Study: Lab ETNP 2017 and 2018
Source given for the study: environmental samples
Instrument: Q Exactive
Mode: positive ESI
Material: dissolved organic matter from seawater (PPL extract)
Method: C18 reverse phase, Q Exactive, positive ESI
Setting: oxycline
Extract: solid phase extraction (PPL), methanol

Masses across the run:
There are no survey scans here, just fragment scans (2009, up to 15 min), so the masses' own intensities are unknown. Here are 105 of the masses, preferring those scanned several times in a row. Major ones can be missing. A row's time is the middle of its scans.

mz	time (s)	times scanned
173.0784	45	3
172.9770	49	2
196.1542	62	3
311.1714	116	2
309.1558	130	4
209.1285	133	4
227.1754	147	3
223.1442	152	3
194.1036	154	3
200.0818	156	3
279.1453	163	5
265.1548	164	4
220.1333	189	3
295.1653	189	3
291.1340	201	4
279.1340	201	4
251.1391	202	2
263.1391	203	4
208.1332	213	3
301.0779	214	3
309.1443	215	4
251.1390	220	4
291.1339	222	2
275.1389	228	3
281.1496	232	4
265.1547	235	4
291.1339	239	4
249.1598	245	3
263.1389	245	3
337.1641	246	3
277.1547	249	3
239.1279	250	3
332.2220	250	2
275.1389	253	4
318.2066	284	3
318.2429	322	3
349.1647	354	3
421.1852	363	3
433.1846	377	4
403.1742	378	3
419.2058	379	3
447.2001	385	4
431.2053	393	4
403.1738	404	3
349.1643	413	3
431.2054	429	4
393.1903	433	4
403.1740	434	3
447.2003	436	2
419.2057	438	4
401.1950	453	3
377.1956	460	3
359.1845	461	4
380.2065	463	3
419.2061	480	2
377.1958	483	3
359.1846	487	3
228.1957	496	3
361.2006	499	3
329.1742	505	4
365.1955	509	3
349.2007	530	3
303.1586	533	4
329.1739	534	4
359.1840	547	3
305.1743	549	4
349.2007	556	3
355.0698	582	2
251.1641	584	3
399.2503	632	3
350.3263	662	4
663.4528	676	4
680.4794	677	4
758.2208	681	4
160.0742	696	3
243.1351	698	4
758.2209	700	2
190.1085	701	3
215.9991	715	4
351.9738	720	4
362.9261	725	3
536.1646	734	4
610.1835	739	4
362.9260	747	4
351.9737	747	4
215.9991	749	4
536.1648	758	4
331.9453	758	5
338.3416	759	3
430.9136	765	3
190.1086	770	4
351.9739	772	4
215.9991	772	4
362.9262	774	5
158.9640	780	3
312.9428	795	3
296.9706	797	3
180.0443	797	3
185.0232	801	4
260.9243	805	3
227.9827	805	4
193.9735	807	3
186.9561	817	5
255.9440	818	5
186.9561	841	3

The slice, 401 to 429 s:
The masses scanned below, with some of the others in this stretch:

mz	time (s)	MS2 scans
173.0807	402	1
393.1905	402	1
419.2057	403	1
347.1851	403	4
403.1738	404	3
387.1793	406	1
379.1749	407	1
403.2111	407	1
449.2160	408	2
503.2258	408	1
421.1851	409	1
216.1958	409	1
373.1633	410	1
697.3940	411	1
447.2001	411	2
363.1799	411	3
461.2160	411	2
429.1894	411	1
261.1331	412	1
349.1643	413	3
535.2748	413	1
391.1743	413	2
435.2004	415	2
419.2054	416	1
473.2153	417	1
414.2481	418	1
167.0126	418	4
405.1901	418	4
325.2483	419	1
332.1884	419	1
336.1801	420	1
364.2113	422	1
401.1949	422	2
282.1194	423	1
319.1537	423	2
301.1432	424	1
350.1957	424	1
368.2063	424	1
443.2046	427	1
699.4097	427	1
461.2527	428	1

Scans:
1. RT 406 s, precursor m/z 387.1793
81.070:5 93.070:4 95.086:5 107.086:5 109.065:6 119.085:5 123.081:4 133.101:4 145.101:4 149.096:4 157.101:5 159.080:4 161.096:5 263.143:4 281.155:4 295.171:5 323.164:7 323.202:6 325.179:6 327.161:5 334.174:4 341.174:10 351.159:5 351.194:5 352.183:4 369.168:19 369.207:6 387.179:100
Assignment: Ion formula probably C22H27O6+.
Peak assignments:
  387.179 precursor
  351.159 C22H23O4+ (loss of 2 H2O)
  341.174 C21H25O4+ (loss of CH2O2)
  325.179 C21H25O3+ (loss of CH2O3)
  323.164 C21H23O3+ (loss of CH2O2 + H2O)
  281.155 C19H21O2+
  263.143 C19H19O+
  161.096 C11H13O+
  159.080 C11H11O+
  157.101 C12H13+
  149.096 C10H13O+
  145.101 C11H13+
  133.101 C10H13+
  123.081 C8H11O+
  119.085 C9H11+
  109.065 C7H9O+
  107.086 C8H11+
  95.086 C7H11+
  93.070 C7H9+
  81.070 C6H9+

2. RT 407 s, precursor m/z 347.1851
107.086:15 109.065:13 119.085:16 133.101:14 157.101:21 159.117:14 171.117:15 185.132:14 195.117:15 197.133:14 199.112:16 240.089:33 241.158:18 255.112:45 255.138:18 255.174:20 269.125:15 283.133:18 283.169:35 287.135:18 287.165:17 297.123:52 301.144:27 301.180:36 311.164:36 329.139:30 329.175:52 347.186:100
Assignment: Composition C20H27O5+; not identified further.
Peak assignments:
  347.186 precursor
  329.175 C20H25O4+ (loss of H2O)
  311.164 C20H23O3+ (loss of 2 H2O)
  301.180 C19H25O3+ (loss of CH2O2)
  301.144 C18H21O4+ (loss of C2H6O)
  287.165 C18H23O3+ (loss of C2H4O2)
  283.169 C19H23O2+ (loss of CH2O2 + H2O)
  283.133 C18H19O3+
  255.174 C18H23O+ (loss of C2H4O4)
  255.138 C17H19O2+ (loss of C3H8O3)
  241.158 C17H21O+
  199.112 C14H15O+
  197.133 C15H17+
  195.117 C15H15+
  185.132 C14H17+
  171.117 C13H15+
  159.117 C12H15+
  157.101 C12H13+
  133.101 C10H13+
  119.085 C9H11+
  109.065 C7H9O+
  107.086 C8H11+

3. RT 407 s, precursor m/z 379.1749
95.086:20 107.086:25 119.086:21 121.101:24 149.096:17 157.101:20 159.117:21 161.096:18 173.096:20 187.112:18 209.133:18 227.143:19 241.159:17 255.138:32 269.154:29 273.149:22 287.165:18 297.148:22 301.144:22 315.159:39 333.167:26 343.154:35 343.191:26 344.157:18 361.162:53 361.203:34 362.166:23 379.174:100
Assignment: Ion C20H27O7+, likely [M+H]+ of C20H26O7; structure open.
Peak assignments:
  379.174 precursor
  343.154 C20H23O5+ (loss of 2 H2O)
  315.159 C19H23O4+ (loss of CH2O2 + H2O)
  301.144 C18H21O4+ (loss of C2H6O3)
  297.148 C19H21O3+
  287.165 C18H23O3+ (loss of C2H4O4)
  273.149 C17H21O3+
  269.154 C18H21O2+
  255.138 C17H19O2+
  241.159 C17H21O+
  227.143 C16H19O+
  209.133 C16H17+
  187.112 C13H15O+
  173.096 C12H13O+
  161.096 C11H13O+
  159.117 C12H15+
  157.101 C12H13+
  149.096 C10H13O+
  121.101 C9H13+
  119.086 C9H11+
  107.086 C8H11+
  95.086 C7H11+

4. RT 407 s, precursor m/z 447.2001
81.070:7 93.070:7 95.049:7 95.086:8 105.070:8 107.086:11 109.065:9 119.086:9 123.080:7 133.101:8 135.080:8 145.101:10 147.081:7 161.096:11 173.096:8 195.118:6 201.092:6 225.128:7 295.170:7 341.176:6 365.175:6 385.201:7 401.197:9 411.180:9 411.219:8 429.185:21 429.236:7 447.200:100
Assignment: Ion formula probably C24H31O8+.
Peak assignments:
  447.200 precursor
  411.180 C24H27O6+ (loss of 2 H2O)
  401.197 C23H29O6+ (loss of CH2O2)
  385.201 C23H29O5+ (loss of CH2O3)
  365.175 C23H25O4+
  341.176 C21H25O4+
  295.170 C20H23O2+
  225.128 C16H17O+
  201.092 C13H13O2+
  173.096 C12H13O+
  161.096 C11H13O+
  147.081 C10H11O+
  145.101 C11H13+
  135.080 C9H11O+
  133.101 C10H13+
  123.080 C8H11O+
  119.086 C9H11+
  109.065 C7H9O+
  107.086 C8H11+
  105.070 C8H9+
  95.086 C7H11+
  95.049 C6H7O+
  93.070 C7H9+
  81.070 C6H9+

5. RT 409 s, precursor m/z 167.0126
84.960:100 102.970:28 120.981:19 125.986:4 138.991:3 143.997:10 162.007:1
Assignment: Likely inorganic or metal-containing ion.

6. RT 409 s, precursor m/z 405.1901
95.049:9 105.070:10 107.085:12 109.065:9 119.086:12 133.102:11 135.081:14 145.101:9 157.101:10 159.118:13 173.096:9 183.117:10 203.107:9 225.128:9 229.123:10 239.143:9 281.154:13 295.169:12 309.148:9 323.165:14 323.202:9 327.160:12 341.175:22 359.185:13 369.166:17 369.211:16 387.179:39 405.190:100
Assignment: Ion C22H29O7+, likely [M+H]+ of C22H28O7; structure open.
Peak assignments:
  405.190 precursor
  359.185 C21H27O5+ (loss of CH2O2)
  341.175 C21H25O4+ (loss of CH2O2 + H2O)
  327.160 C20H23O4+ (loss of C2H6O3)
  323.165 C21H23O3+
  309.148 C20H21O3+
  295.169 C20H23O2+
  281.154 C19H21O2+
  239.143 C17H19O+
  229.123 C15H17O2+
  225.128 C16H17O+
  203.107 C13H15O2+
  183.117 C14H15+
  173.096 C12H13O+
  159.118 C12H15+
  157.101 C12H13+
  145.101 C11H13+
  135.081 C9H11O+
  133.102 C10H13+
  119.086 C9H11+
  109.065 C7H9O+
  107.085 C8H11+
  105.070 C8H9+
  95.049 C6H7O+

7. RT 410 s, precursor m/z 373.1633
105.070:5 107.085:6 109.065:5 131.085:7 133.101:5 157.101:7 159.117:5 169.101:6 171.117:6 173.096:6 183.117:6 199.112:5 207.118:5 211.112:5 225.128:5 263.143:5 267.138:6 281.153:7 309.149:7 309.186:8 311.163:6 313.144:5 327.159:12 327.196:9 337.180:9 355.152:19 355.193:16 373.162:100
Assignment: Losses from the precursor: H2O to 355.152, CH2O2 to 327.159. By mass alone: 171.117 C13H15+, 169.101 C13H13+, 159.117 C12H15+, 157.101 C12H13+, 133.101 C10H13+, 131.085 C10H11+, 109.065 C7H9O+, 107.085 C8H11+, 105.070 C8H9+.

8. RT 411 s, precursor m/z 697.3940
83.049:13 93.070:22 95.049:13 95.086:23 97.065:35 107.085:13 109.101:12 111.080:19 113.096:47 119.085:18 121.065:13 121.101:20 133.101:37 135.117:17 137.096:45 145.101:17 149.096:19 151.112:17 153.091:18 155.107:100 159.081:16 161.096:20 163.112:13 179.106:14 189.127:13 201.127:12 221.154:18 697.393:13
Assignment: Ion formula probably C40H57O10+.
Peak assignments:
  697.393 precursor
  221.154 C14H21O2+
  201.127 C14H17O+
  189.127 C13H17O+
  179.106 C11H15O2+
  163.112 C11H15O+
  161.096 C11H13O+
  159.081 C11H11O+
  155.107 C9H15O2+
  153.091 C9H13O2+
  151.112 C10H15O+
  149.096 C10H13O+
  145.101 C11H13+
  137.096 C9H13O+
  135.117 C10H15+
  133.101 C10H13+
  121.101 C9H13+
  121.065 C8H9O+
  119.085 C9H11+
  113.096 C7H13O+
  111.080 C7H11O+
  109.101 C8H13+
  107.085 C8H11+
  97.065 C6H9O+
  95.086 C7H11+
  95.049 C6H7O+
  93.070 C7H9+
  83.049 C5H7O+

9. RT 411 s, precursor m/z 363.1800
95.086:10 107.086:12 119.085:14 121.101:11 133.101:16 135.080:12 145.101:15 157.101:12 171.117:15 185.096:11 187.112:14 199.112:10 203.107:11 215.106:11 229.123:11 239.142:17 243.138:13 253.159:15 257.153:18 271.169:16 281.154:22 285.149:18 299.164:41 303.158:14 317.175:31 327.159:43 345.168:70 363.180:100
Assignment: Ion C20H27O6+, likely [M+H]+ of C20H26O6; structure open.
Peak assignments:
  363.180 precursor
  327.159 C20H23O4+ (loss of 2 H2O)
  317.175 C19H25O4+ (loss of CH2O2)
  303.158 C18H23O4+ (loss of C2H4O2)
  299.164 C19H23O3+ (loss of CH2O2 + H2O)
  285.149 C18H21O3+ (loss of C2H6O3)
  281.154 C19H21O2+
  271.169 C18H23O2+ (loss of C2H4O4)
  257.153 C17H21O2+
  253.159 C18H21O+
  243.138 C16H19O2+
  239.142 C17H19O+
  229.123 C15H17O2+
  215.106 C14H15O2+
  203.107 C13H15O2+
  199.112 C14H15O+
  187.112 C13H15O+
  185.096 C13H13O+
  171.117 C13H15+
  157.101 C12H13+
  145.101 C11H13+
  135.080 C9H11O+
  133.101 C10H13+
  121.101 C9H13+
  119.085 C9H11+
  107.086 C8H11+
  95.086 C7H11+

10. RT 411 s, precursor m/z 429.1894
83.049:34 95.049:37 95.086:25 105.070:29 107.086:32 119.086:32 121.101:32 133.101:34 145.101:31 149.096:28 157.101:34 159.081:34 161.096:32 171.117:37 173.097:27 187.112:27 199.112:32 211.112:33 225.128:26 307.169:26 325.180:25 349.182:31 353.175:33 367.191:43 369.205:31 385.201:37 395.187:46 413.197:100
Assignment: Ion formula probably C22H30NaO7+. This ion alone may not settle the call.
Peak assignments:
  353.175 C22H25O4+
  325.180 C21H25O3+
  307.169 C21H23O2+
  225.128 C16H17O+
  211.112 C15H15O+
  199.112 C14H15O+
  187.112 C13H15O+
  173.097 C12H13O+
  171.117 C13H15+
  161.096 C11H13O+
  159.081 C11H11O+
  157.101 C12H13+
  149.096 C10H13O+
  145.101 C11H13+
  133.101 C10H13+
  121.101 C9H13+
  119.086 C9H11+
  107.086 C8H11+
  105.070 C8H9+
  95.086 C7H11+
  95.049 C6H7O+
  83.049 C5H7O+

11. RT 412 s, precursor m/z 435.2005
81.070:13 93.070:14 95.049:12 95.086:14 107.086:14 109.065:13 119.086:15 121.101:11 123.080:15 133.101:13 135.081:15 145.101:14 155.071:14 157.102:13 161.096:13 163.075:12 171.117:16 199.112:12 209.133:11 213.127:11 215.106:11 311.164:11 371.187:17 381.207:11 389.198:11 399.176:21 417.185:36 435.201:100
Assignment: Ion formula probably C23H31O8+.
Peak assignments:
  435.201 precursor
  371.187 C22H27O5+ (loss of CH2O2 + H2O)
  311.164 C20H23O3+
  215.106 C14H15O2+
  213.127 C15H17O+
  209.133 C16H17+
  199.112 C14H15O+
  171.117 C13H15+
  163.075 C10H11O2+
  161.096 C11H13O+
  157.102 C12H13+
  155.071 C8H11O3+
  145.101 C11H13+
  135.081 C9H11O+
  133.101 C10H13+
  123.080 C8H11O+
  121.101 C9H13+
  119.086 C9H11+
  109.065 C7H9O+
  107.086 C8H11+
  95.086 C7H11+
  95.049 C6H7O+
  93.070 C7H9+
  81.070 C6H9+

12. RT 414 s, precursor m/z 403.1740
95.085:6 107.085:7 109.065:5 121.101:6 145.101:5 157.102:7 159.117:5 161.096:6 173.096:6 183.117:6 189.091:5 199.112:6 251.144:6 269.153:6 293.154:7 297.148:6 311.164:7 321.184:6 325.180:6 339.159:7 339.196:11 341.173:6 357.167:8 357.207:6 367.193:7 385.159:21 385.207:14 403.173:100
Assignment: Ion formula probably C22H27O7+. A better scan would help confirm this.
Peak assignments:
  403.173 precursor
  339.159 C21H23O4+ (loss of CH2O2 + H2O)
  325.180 C21H25O3+ (loss of CH2O4)
  311.164 C20H23O3+ (loss of C2H4O4)
  297.148 C19H21O3+
  293.154 C20H21O2+
  269.153 C18H21O2+
  251.144 C18H19O+
  199.112 C14H15O+
  189.091 C12H13O2+
  183.117 C14H15+
  173.096 C12H13O+
  161.096 C11H13O+
  159.117 C12H15+
  157.102 C12H13+
  145.101 C11H13+
  121.101 C9H13+
  109.065 C7H9O+
  107.085 C8H11+
  95.085 C7H11+

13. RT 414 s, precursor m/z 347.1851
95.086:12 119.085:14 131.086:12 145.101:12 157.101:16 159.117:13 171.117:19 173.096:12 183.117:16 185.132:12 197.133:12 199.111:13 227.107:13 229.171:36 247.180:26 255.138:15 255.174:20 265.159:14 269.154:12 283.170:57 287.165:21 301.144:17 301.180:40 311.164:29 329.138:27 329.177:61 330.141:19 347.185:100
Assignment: Composition C20H27O5+; not identified further.
Peak assignments:
  347.185 precursor
  311.164 C20H23O3+ (loss of 2 H2O)
  301.180 C19H25O3+ (loss of CH2O2)
  301.144 C18H21O4+ (loss of C2H6O)
  287.165 C18H23O3+ (loss of C2H4O2)
  283.170 C19H23O2+ (loss of CH2O2 + H2O)
  269.154 C18H21O2+ (loss of C2H6O3)
  265.159 C19H21O+
  255.174 C18H23O+ (loss of C2H4O4)
  255.138 C17H19O2+ (loss of C3H8O3)
  227.107 C15H15O2+
  199.111 C14H15O+
  197.133 C15H17+
  185.132 C14H17+
  183.117 C14H15+
  173.096 C12H13O+
  171.117 C13H15+
  159.117 C12H15+
  157.101 C12H13+
  145.101 C11H13+
  131.086 C10H11+
  119.085 C9H11+
  95.086 C7H11+

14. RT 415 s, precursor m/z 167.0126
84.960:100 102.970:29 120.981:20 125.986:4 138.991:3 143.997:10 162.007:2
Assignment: Likely inorganic or metal-containing ion.

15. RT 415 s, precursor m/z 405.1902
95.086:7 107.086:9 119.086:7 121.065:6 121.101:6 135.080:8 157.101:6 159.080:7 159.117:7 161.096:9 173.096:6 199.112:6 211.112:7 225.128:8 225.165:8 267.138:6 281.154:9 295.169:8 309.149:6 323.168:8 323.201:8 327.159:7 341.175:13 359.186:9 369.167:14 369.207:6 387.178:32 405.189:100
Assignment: Ion C22H29O7+, likely [M+H]+ of C22H28O7; structure open.
Peak assignments:
  405.189 precursor
  359.186 C21H27O5+ (loss of CH2O2)
  341.175 C21H25O4+ (loss of CH2O2 + H2O)
  327.159 C20H23O4+ (loss of C2H6O3)
  309.149 C20H21O3+
  295.169 C20H23O2+
  281.154 C19H21O2+
  267.138 C18H19O2+
  225.128 C16H17O+
  211.112 C15H15O+
  199.112 C14H15O+
  173.096 C12H13O+
  161.096 C11H13O+
  159.117 C12H15+
  159.080 C11H11O+
  157.101 C12H13+
  135.080 C9H11O+
  121.101 C9H13+
  121.065 C8H9O+
  119.086 C9H11+
  107.086 C8H11+
  95.086 C7H11+

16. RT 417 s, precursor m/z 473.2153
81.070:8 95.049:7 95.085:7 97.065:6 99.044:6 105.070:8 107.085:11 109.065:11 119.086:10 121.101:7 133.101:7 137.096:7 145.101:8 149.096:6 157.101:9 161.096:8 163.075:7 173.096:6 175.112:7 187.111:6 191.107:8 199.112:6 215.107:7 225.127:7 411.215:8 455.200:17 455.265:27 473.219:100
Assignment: By mass alone: 157.101 C12H13+, 149.096 C10H13O+, 145.101 C11H13+, 137.096 C9H13O+, 133.101 C10H13+, 121.101 C9H13+, 119.086 C9H11+, 109.065 C7H9O+, 107.085 C8H11+, 105.070 C8H9+, 99.044 C5H7O2+, 97.065 C6H9O+, 95.085 C7H11+, 95.049 C6H7O+, 81.070 C6H9+.

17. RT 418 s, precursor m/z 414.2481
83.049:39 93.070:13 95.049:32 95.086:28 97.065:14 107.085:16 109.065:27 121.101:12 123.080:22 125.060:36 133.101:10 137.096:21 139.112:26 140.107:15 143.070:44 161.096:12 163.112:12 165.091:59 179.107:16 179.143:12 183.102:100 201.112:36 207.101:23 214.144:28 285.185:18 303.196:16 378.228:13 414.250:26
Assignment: Ion C21H36NO7+, likely [M+H]+ of C21H35NO7; structure open.
Peak assignments:
  414.250 precursor
  378.228 C21H32NO5+ (loss of 2 H2O)
  303.196 C19H27O3+
  285.185 C19H25O2+
  214.144 C11H20NO3+
  207.101 C12H15O3+
  201.112 C10H17O4+
  183.102 C10H15O3+
  179.143 C12H19O+
  179.107 C11H15O2+
  165.091 C10H13O2+
  163.112 C11H15O+
  161.096 C11H13O+
  143.070 C7H11O3+
  140.107 C8H14NO+
  139.112 C9H15O+
  137.096 C9H13O+
  133.101 C10H13+
  125.060 C7H9O2+
  123.080 C8H11O+
  121.101 C9H13+
  109.065 C7H9O+
  107.085 C8H11+
  97.065 C6H9O+
  95.086 C7H11+
  95.049 C6H7O+
  93.070 C7H9+
  83.049 C5H7O+

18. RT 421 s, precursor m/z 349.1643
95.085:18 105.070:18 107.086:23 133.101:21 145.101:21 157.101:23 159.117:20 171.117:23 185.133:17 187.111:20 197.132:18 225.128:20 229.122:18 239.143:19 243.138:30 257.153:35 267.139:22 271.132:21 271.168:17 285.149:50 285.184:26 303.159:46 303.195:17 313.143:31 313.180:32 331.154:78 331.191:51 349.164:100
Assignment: Ion C19H25O6+, likely [M+H]+ of C19H24O6; structure open.
Peak assignments:
  349.164 precursor
  331.154 C19H23O5+ (loss of H2O)
  313.143 C19H21O4+ (loss of 2 H2O)
  303.159 C18H23O4+ (loss of CH2O2)
  285.149 C18H21O3+ (loss of CH2O2 + H2O)
  271.132 C17H19O3+ (loss of C2H6O3)
  267.139 C18H19O2+
  257.153 C17H21O2+ (loss of C2H4O4)
  243.138 C16H19O2+
  239.143 C17H19O+
  229.122 C15H17O2+
  225.128 C16H17O+
  197.132 C15H17+
  187.111 C13H15O+
  185.133 C14H17+
  171.117 C13H15+
  159.117 C12H15+
  157.101 C12H13+
  145.101 C11H13+
  133.101 C10H13+
  107.086 C8H11+
  105.070 C8H9+
  95.085 C7H11+

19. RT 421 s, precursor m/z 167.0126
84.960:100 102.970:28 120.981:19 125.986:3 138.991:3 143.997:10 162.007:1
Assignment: Likely inorganic or metal-containing ion.

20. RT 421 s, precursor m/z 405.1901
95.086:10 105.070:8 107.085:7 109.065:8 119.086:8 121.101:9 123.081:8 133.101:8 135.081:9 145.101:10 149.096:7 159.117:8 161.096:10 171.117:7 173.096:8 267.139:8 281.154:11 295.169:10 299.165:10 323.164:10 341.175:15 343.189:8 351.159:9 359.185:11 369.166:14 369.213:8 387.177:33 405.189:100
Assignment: Ion C22H29O7+, likely [M+H]+ of C22H28O7; structure open.
Peak assignments:
  405.189 precursor
  359.185 C21H27O5+ (loss of CH2O2)
  351.159 C22H23O4+ (loss of 3 H2O)
  341.175 C21H25O4+ (loss of CH2O2 + H2O)
  323.164 C21H23O3+
  295.169 C20H23O2+
  281.154 C19H21O2+
  267.139 C18H19O2+
  173.096 C12H13O+
  171.117 C13H15+
  161.096 C11H13O+
  159.117 C12H15+
  149.096 C10H13O+
  145.101 C11H13+
  135.081 C9H11O+
  133.101 C10H13+
  123.081 C8H11O+
  121.101 C9H13+
  119.086 C9H11+
  109.065 C7H9O+
  107.085 C8H11+
  105.070 C8H9+
  95.086 C7H11+

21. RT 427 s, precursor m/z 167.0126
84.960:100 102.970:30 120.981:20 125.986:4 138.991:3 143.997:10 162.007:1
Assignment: Likely inorganic or metal-containing ion.

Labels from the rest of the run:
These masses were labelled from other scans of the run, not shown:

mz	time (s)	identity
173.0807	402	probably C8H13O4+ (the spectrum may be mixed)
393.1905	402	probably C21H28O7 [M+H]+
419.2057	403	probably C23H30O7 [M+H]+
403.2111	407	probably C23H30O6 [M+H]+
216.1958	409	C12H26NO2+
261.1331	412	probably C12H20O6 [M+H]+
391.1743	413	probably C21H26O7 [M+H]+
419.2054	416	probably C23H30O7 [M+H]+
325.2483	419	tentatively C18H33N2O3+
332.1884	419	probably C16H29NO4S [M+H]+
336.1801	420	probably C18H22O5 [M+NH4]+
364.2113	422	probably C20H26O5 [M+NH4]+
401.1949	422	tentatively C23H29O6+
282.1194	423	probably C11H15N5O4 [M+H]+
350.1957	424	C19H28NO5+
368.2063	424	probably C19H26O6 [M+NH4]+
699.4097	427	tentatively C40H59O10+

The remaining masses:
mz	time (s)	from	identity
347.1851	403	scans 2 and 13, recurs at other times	C20H27O5+ (perhaps background, or a peak's tail)
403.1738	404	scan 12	tentatively C22H27O7+
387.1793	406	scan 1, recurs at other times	tentatively C22H27O6+ (perhaps background, or a peak's tail)
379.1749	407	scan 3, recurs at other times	probably C20H26O7 [M+H]+ (perhaps background, or a peak's tail)
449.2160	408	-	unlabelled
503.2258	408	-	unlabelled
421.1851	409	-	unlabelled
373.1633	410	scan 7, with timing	probably [M+H-H2O]+ of the molecule that gives 391.1743 (C21H26O7)
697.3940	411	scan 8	tentatively C40H57O10+
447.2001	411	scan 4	tentatively C24H31O8+
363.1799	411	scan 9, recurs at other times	probably C20H26O6 [M+H]+ (perhaps background, or a peak's tail)
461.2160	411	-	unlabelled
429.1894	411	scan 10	tentatively C22H30NaO7+
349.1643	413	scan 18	probably C19H24O6 [M+H]+
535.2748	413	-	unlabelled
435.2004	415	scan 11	tentatively C23H31O8+
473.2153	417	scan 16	unlabelled
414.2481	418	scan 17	probably C21H35NO7 [M+H]+
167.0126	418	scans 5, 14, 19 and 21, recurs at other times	probably an inorganic or metal-containing ion (perhaps background, or a peak's tail)
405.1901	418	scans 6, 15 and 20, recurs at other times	probably C22H28O7 [M+H]+ (perhaps background, or a peak's tail)
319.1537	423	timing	probably [M+H]+ of the molecule that gives 336.1801 (C18H22O5)
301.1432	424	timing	probably [M+H-H2O]+ of the molecule that gives 336.1801 (C18H22O5)
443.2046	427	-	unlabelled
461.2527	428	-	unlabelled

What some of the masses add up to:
- At 413 s, 2 masses probably come from one molecule, C21H26O7: 391.1743 [M+H]+ and 373.1633 [M+H-H2O]+.
- At 420 s, 3 masses probably come from one molecule, C18H22O5: 336.1801 [M+NH4]+, 319.1537 [M+H]+ and 301.1432 [M+H-H2O]+.